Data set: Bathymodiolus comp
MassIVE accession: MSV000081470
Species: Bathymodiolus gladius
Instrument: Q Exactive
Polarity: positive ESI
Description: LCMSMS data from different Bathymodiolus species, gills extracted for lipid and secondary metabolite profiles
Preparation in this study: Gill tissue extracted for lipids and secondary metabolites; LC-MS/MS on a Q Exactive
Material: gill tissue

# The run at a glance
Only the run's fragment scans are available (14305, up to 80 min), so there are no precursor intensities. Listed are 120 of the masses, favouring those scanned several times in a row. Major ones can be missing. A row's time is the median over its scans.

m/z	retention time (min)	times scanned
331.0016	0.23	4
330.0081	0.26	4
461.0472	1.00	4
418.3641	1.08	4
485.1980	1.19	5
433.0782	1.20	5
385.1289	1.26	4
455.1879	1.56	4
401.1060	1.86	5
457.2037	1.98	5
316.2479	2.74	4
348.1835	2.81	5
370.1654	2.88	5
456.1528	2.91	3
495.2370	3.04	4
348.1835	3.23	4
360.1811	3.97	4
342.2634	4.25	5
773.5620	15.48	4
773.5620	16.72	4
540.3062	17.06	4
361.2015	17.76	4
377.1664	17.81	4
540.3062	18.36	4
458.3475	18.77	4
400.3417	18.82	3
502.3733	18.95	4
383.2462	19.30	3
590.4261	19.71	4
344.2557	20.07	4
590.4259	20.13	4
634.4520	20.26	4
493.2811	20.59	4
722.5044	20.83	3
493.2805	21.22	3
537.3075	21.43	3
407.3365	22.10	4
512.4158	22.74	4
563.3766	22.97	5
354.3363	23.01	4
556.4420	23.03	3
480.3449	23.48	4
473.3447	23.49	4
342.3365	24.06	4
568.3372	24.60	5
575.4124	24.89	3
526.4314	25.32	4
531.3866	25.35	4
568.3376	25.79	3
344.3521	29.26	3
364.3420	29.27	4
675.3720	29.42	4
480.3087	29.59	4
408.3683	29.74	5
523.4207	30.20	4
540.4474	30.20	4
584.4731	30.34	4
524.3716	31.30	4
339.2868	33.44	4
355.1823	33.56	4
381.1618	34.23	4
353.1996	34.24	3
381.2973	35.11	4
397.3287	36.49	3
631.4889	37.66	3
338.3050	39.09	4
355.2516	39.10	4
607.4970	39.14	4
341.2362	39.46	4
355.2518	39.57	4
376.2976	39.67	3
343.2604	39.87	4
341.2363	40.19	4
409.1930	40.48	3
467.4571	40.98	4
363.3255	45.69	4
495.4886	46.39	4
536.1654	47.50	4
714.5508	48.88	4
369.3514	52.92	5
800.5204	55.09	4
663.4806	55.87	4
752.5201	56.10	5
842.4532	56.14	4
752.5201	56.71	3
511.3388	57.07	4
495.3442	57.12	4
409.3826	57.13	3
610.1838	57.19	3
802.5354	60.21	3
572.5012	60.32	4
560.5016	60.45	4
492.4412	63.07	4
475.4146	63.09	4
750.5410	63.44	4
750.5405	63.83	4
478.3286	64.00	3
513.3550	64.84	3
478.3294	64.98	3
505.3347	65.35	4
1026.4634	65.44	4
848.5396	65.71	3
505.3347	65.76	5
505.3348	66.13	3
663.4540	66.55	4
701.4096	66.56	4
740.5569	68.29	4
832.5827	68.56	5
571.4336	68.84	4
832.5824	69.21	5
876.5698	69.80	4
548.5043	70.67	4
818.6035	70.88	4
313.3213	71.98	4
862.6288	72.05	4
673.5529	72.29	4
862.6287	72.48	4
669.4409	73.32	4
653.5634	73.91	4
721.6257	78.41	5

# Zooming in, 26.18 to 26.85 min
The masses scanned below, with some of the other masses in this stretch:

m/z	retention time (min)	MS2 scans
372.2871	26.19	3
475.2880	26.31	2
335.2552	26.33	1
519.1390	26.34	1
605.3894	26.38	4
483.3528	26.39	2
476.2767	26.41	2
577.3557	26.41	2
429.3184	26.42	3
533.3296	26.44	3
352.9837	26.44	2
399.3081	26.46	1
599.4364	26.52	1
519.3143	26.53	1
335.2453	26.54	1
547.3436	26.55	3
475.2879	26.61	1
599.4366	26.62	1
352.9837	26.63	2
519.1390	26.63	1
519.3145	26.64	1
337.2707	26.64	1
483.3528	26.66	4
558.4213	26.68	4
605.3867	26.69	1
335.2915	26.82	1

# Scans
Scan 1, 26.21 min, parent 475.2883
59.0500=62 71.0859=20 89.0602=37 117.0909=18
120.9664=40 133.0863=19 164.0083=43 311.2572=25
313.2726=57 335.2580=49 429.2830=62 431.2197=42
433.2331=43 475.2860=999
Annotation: Fragments with one fitting formula: 133.0863 C6H13O3+, 117.0909 C6H13O2+, 89.0602 C4H9O2+, 71.0859 C5H11+. No formula scored well. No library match.

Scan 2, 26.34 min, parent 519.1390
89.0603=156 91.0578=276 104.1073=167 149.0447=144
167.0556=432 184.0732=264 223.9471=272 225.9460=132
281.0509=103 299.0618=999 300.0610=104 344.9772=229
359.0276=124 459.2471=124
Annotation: Fragments with one fitting formula: 149.0447 C5H9O5+, 104.1073 C5H14NO+, 89.0603 C4H9O2+. No formula scored well. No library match.

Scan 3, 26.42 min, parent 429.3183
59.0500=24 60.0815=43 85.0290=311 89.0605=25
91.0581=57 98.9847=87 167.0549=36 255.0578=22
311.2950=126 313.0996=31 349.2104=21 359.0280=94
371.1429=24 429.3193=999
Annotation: Fragments with one fitting formula: 89.0605 C4H9O2+, 85.0290 C4H5O2+. No formula scored well. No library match.

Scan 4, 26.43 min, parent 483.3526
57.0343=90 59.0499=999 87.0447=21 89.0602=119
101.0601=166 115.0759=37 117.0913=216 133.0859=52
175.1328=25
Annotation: Likely PPG (8), CC(O)COC(C)COC(C)COC(C)COC(C)COC(C)COC(C)COC(C)CO or a close isomer (C24H50O9, [M+H]+). Confidence 0.90.
Peaks:
  133.0859 C6H13O3+
  117.0913 C6H13O2+
  101.0601 C5H9O2+
  89.0602 C4H9O2+
  59.0499 C3H7O+
  57.0343 C3H5O+
Chance of each structure for C24H50O9 [M+H]+:
  PPG (8), CC(O)COC(C)COC(C)COC(C)COC(C)COC(C)COC(C)COC(C)CO (25%)
  CC(O)COC(C)COC(C)COC(C)COCC(C)OCC(C)OCC(C)OCC(C)O (12%)
  other (63%)

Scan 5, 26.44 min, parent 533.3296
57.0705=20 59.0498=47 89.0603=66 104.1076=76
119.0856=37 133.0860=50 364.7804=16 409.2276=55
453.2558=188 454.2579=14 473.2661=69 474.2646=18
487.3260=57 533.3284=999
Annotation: Best ion formula, uncertain: C23H45N6O8+. The call may need more than this one scan. Confidence 0.67.
Peaks:
  533.3284 precursor
  487.3260 C22H43N6O6+ (loss of CH2O2)
  133.0860 C6H13O3+
  119.0856 C9H11+
  104.1076 C5H14NO+
  89.0603 C4H9O2+
  59.0498 C3H7O+
  57.0705 C4H9+

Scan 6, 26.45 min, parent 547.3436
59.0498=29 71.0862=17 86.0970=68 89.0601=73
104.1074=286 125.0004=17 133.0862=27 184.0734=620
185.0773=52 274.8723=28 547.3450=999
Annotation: Fragments with one fitting formula: 104.1074 C5H14NO+, 89.0601 C4H9O2+, 86.0970 C5H12N+. No formula scored well. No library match.

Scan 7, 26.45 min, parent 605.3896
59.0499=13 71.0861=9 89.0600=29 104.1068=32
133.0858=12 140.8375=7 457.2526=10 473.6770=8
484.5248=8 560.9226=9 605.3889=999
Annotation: Fragments with one fitting formula: 89.0600 C4H9O2+, 71.0861 C5H11+. No formula scored well. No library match.

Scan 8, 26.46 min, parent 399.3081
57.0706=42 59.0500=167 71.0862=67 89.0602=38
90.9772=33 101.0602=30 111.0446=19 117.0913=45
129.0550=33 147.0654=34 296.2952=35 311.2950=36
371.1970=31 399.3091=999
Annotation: Fragments with one fitting formula: 147.0654 C6H11O4+, 129.0550 C6H9O3+, 117.0913 C6H13O2+, 111.0446 C6H7O2+, 101.0602 C5H9O2+, 89.0602 C4H9O2+, 71.0862 C5H11+. No formula scored well. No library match.

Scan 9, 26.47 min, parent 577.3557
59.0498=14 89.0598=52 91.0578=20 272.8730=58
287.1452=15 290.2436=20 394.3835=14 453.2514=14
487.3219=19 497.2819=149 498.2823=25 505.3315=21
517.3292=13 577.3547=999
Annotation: Fragments with one fitting formula: 89.0598 C4H9O2+, 59.0498 C3H7O+. No formula scored well. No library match.

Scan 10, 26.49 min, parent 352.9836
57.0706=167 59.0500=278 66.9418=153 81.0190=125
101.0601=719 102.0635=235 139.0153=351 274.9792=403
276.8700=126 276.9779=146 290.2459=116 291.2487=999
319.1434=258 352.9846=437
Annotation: Fragments with one fitting formula: 101.0601 C5H9O2+. No formula scored well. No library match.

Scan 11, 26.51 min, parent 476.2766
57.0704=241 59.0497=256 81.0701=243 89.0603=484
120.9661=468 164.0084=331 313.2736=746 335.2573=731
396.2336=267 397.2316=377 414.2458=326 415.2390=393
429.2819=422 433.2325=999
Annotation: Composition C21H44NNaO7P+; not identified further. This ion alone may not settle the call. Confidence 0.91.
Peaks:
  335.2573 C19H36NaO3+
  164.0084 C2H8NNaO4P+
  89.0603 C4H9O2+
  81.0701 C6H9+
  59.0497 C3H7O+
  57.0704 C4H9+

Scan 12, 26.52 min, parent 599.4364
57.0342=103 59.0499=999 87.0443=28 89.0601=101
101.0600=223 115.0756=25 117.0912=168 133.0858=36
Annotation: Tentatively CC(O)COC(C)COC(C)COC(C)COC(C)COCC(C)OCC(C)OCC(C)OCC(C)OCC(C)O or a related isomer (C30H62O11, [M+H]+). Confidence 0.52. Likely class: Organooxygen compounds.
Peaks:
  117.0912 C6H13O2+
  101.0600 C5H9O2+
  89.0601 C4H9O2+
  59.0499 C3H7O+
  57.0342 C3H5O+

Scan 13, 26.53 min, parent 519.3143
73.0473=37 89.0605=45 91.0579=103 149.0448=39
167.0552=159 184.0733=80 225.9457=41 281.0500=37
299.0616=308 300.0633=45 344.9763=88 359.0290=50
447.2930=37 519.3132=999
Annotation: Fragments with one fitting formula: 149.0448 C5H9O5+, 89.0605 C4H9O2+. No formula scored well. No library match.

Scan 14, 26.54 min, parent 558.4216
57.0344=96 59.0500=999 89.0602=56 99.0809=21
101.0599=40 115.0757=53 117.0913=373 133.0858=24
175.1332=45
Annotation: Tentatively PPG (9), CC(O)COC(C)COC(C)COC(C)COC(C)COC(C)COC(C)COC(C)COC(C)CO (C27H56O10, [M+NH4]+). Confidence 0.58. Likely class: Organooxygen compounds.
Peaks:
  175.1332 C9H19O3+
  117.0913 C6H13O2+
  115.0757 C6H11O2+
  89.0602 C4H9O2+
  59.0500 C3H7O+
  57.0344 C3H5O+
Chance of each structure for C27H56O10 [M+NH4]+:
  PPG (9), CC(O)COC(C)COC(C)COC(C)COC(C)COC(C)COC(C)COC(C)COC(C)CO (58%)
  other (42%)

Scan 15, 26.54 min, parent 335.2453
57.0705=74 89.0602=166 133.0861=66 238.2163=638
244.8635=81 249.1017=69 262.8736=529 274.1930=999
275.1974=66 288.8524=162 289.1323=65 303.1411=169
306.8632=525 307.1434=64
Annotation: Fragments with one fitting formula: 133.0861 C6H13O3+, 89.0602 C4H9O2+, 57.0705 C4H9+. No formula scored well. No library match.

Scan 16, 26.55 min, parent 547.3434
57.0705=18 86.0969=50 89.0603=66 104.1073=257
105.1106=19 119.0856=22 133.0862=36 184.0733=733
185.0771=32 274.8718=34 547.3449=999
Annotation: Fragments with one fitting formula: 104.1073 C5H14NO+, 89.0603 C4H9O2+, 86.0969 C5H12N+. No formula scored well. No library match.

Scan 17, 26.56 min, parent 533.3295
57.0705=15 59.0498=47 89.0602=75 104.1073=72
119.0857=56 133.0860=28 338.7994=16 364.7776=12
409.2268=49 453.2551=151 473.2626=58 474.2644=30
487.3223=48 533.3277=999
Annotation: Fragments with one fitting formula: 133.0860 C6H13O3+, 119.0857 C9H11+, 104.1073 C5H14NO+, 89.0602 C4H9O2+, 59.0498 C3H7O+, 57.0705 C4H9+. No formula scored well. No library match.

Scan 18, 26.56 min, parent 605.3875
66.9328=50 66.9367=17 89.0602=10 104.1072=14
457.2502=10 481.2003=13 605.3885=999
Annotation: Fragments with one fitting formula: 104.1072 C5H14NO+, 89.0602 C4H9O2+. No formula scored well. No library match.

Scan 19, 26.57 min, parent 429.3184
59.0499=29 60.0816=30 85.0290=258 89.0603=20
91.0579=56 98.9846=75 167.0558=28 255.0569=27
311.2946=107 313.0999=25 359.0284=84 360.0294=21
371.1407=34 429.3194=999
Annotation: Fragments with one fitting formula: 89.0603 C4H9O2+, 85.0290 C4H5O2+. No formula scored well. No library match.

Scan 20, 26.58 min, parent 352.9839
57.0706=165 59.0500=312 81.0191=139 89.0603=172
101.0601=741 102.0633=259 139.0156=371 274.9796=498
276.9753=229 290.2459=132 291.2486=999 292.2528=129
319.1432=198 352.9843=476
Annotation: Fragments with one fitting formula: 101.0601 C5H9O2+, 89.0603 C4H9O2+. No formula scored well. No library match.

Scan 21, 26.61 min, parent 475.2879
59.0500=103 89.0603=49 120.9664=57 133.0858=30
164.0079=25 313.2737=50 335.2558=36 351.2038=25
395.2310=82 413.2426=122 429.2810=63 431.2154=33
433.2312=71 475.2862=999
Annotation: Fragments with one fitting formula: 89.0603 C4H9O2+. No formula scored well. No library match.

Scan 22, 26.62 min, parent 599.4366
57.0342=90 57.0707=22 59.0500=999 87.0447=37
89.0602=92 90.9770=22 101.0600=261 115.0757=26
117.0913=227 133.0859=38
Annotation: Tentatively CC(O)COC(C)COC(C)COC(C)COC(C)COCC(C)OCC(C)OCC(C)OCC(C)OCC(C)O or a related isomer (C30H62O11, [M+H]+). Confidence 0.52.
Peaks:
  117.0913 C6H13O2+
  101.0600 C5H9O2+
  89.0602 C4H9O2+
  59.0500 C3H7O+
  57.0342 C3H5O+

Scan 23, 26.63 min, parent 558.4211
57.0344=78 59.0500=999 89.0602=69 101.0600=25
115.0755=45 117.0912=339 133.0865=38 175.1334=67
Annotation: Tentatively PPG (9), CC(O)COC(C)COC(C)COC(C)COC(C)COC(C)COC(C)COC(C)COC(C)CO (C27H56O10, [M+NH4]+). Confidence 0.58.
Peaks:
  175.1334 C9H19O3+
  117.0912 C6H13O2+
  115.0755 C6H11O2+
  89.0602 C4H9O2+
  59.0500 C3H7O+
  57.0344 C3H5O+
Chance of each structure for C27H56O10 [M+NH4]+:
  PPG (9), CC(O)COC(C)COC(C)COC(C)COC(C)COC(C)COC(C)COC(C)COC(C)CO (58%)
  other (42%)

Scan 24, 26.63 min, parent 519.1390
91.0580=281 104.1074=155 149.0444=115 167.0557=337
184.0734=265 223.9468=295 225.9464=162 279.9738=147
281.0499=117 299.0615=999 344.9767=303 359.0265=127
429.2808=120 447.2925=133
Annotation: Fragments with one fitting formula: 104.1074 C5H14NO+. No formula scored well. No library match.

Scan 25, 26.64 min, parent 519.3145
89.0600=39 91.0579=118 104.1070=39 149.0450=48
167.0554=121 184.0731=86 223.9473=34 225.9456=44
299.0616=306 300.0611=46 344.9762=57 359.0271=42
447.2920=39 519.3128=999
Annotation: Fragments with one fitting formula: 149.0450 C5H9O5+, 104.1070 C5H14NO+, 89.0600 C4H9O2+. No formula scored well. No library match.

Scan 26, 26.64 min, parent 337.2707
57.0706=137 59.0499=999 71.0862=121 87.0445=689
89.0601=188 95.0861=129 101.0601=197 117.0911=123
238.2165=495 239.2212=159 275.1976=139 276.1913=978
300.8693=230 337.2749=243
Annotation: Fragments with one fitting formula: 117.0911 C6H13O2+, 101.0601 C5H9O2+, 95.0861 C7H11+, 89.0601 C4H9O2+, 87.0445 C4H7O2+, 71.0862 C5H11+. No formula scored well. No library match.

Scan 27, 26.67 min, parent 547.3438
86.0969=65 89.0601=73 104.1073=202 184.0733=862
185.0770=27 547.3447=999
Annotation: Fragments with one fitting formula: 104.1073 C5H14NO+, 89.0601 C4H9O2+, 86.0969 C5H12N+. No formula scored well. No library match.

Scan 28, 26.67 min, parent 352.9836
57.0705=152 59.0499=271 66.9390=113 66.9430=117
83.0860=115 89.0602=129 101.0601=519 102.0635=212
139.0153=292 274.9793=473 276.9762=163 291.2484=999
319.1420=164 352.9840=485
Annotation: Fragments with one fitting formula: 101.0601 C5H9O2+, 89.0602 C4H9O2+, 83.0860 C6H11+, 57.0705 C4H9+. No formula scored well. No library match.

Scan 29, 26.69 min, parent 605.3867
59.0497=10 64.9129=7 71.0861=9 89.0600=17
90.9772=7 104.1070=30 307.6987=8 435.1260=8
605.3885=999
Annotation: Fragments with one fitting formula: 104.1070 C5H14NO+, 89.0600 C4H9O2+, 71.0861 C5H11+, 59.0497 C3H7O+. No formula scored well. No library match.

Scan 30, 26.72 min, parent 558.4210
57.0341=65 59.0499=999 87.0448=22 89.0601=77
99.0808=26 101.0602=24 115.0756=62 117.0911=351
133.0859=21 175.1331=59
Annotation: Tentatively PPG (9), CC(O)COC(C)COC(C)COC(C)COC(C)COC(C)COC(C)COC(C)COC(C)CO (C27H56O10, [M+NH4]+). Confidence 0.58.
Peaks:
  175.1331 C9H19O3+
  117.0911 C6H13O2+
  115.0756 C6H11O2+
  89.0601 C4H9O2+
  59.0499 C3H7O+
  57.0341 C3H5O+
Chance of each structure for C27H56O10 [M+NH4]+:
  PPG (9), CC(O)COC(C)COC(C)COC(C)COC(C)COC(C)COC(C)COC(C)COC(C)CO (58%)
  other (42%)

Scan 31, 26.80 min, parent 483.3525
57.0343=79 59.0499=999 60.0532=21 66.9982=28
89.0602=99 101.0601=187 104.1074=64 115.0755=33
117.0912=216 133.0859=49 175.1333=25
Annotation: Likely PPG (8), CC(O)COC(C)COC(C)COC(C)COC(C)COC(C)COC(C)COC(C)CO or a close isomer (C24H50O9, [M+H]+). Confidence 0.90.
Peaks:
  133.0859 C6H13O3+
  117.0912 C6H13O2+
  101.0601 C5H9O2+
  89.0602 C4H9O2+
  59.0499 C3H7O+
  57.0343 C3H5O+
Chance of each structure for C24H50O9 [M+H]+:
  PPG (8), CC(O)COC(C)COC(C)COC(C)COC(C)COC(C)COC(C)COC(C)CO (25%)
  CC(O)COC(C)COC(C)COC(C)COCC(C)OCC(C)OCC(C)OCC(C)O (12%)
  other (63%)

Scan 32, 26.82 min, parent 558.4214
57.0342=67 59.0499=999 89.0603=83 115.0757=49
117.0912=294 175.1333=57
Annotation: Tentatively PPG (9), CC(O)COC(C)COC(C)COC(C)COC(C)COC(C)COC(C)COC(C)COC(C)CO (C27H56O10, [M+NH4]+). Confidence 0.58.
Peaks:
  175.1333 C9H19O3+
  117.0912 C6H13O2+
  115.0757 C6H11O2+
  89.0603 C4H9O2+
  59.0499 C3H7O+
  57.0342 C3H5O+
Chance of each structure for C27H56O10 [M+NH4]+:
  PPG (9), CC(O)COC(C)COC(C)COC(C)COC(C)COC(C)COC(C)COC(C)COC(C)CO (58%)
  other (42%)

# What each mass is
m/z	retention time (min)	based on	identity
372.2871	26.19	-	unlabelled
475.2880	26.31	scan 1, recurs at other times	unlabelled (perhaps background, or a peak's tail)
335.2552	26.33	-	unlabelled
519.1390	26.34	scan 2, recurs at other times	unlabelled (perhaps background, or a peak's tail)
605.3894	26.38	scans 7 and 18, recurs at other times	unlabelled (perhaps background, or a peak's tail)
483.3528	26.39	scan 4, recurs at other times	likely PPG (8) or an isomer, C24H50O9 [M+H]+, usually a lab contaminant (perhaps background, or a peak's tail)
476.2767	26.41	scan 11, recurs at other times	probably C21H44NNaO7P+ (perhaps background, or a peak's tail)
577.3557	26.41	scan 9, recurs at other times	unlabelled (perhaps background, or a peak's tail)
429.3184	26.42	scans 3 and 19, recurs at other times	unlabelled (perhaps background, or a peak's tail)
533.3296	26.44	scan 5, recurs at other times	tentatively C23H45N6O8+ (perhaps background, or a peak's tail)
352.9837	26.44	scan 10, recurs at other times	unlabelled (perhaps background, or a peak's tail)
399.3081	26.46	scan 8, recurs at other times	unlabelled (perhaps background, or a peak's tail)
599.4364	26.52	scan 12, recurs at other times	tentatively CC(O)COC(C)COC(C)COC(C)COC(C)COCC(C)OCC(C)OCC(C)OCC(C)OCC(C)O or an isomer, C30H62O11 [M+H]+, usually a lab contaminant (perhaps background, or a peak's tail)
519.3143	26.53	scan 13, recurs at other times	unlabelled (perhaps background, or a peak's tail)
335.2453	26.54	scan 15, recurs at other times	unlabelled (perhaps background, or a peak's tail)
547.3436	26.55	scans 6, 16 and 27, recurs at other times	unlabelled (perhaps background, or a peak's tail)
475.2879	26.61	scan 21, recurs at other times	unlabelled (perhaps background, or a peak's tail)
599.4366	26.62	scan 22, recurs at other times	tentatively CC(O)COC(C)COC(C)COC(C)COC(C)COCC(C)OCC(C)OCC(C)OCC(C)OCC(C)O or an isomer, C30H62O11 [M+H]+, usually a lab contaminant (perhaps background, or a peak's tail)
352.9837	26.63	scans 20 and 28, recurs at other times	unlabelled (perhaps background, or a peak's tail)
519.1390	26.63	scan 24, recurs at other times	unlabelled (perhaps background, or a peak's tail)
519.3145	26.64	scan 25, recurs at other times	unlabelled (perhaps background, or a peak's tail)
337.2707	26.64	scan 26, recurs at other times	unlabelled (perhaps background, or a peak's tail)
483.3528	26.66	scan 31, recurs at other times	likely PPG (8) or an isomer, C24H50O9 [M+H]+, usually a lab contaminant (perhaps background, or a peak's tail)
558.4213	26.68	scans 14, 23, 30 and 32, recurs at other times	tentatively PPG (9), C27H56O10 [M+NH4]+, usually a lab contaminant (perhaps background, or a peak's tail)
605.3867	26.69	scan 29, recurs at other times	unlabelled (perhaps background, or a peak's tail)
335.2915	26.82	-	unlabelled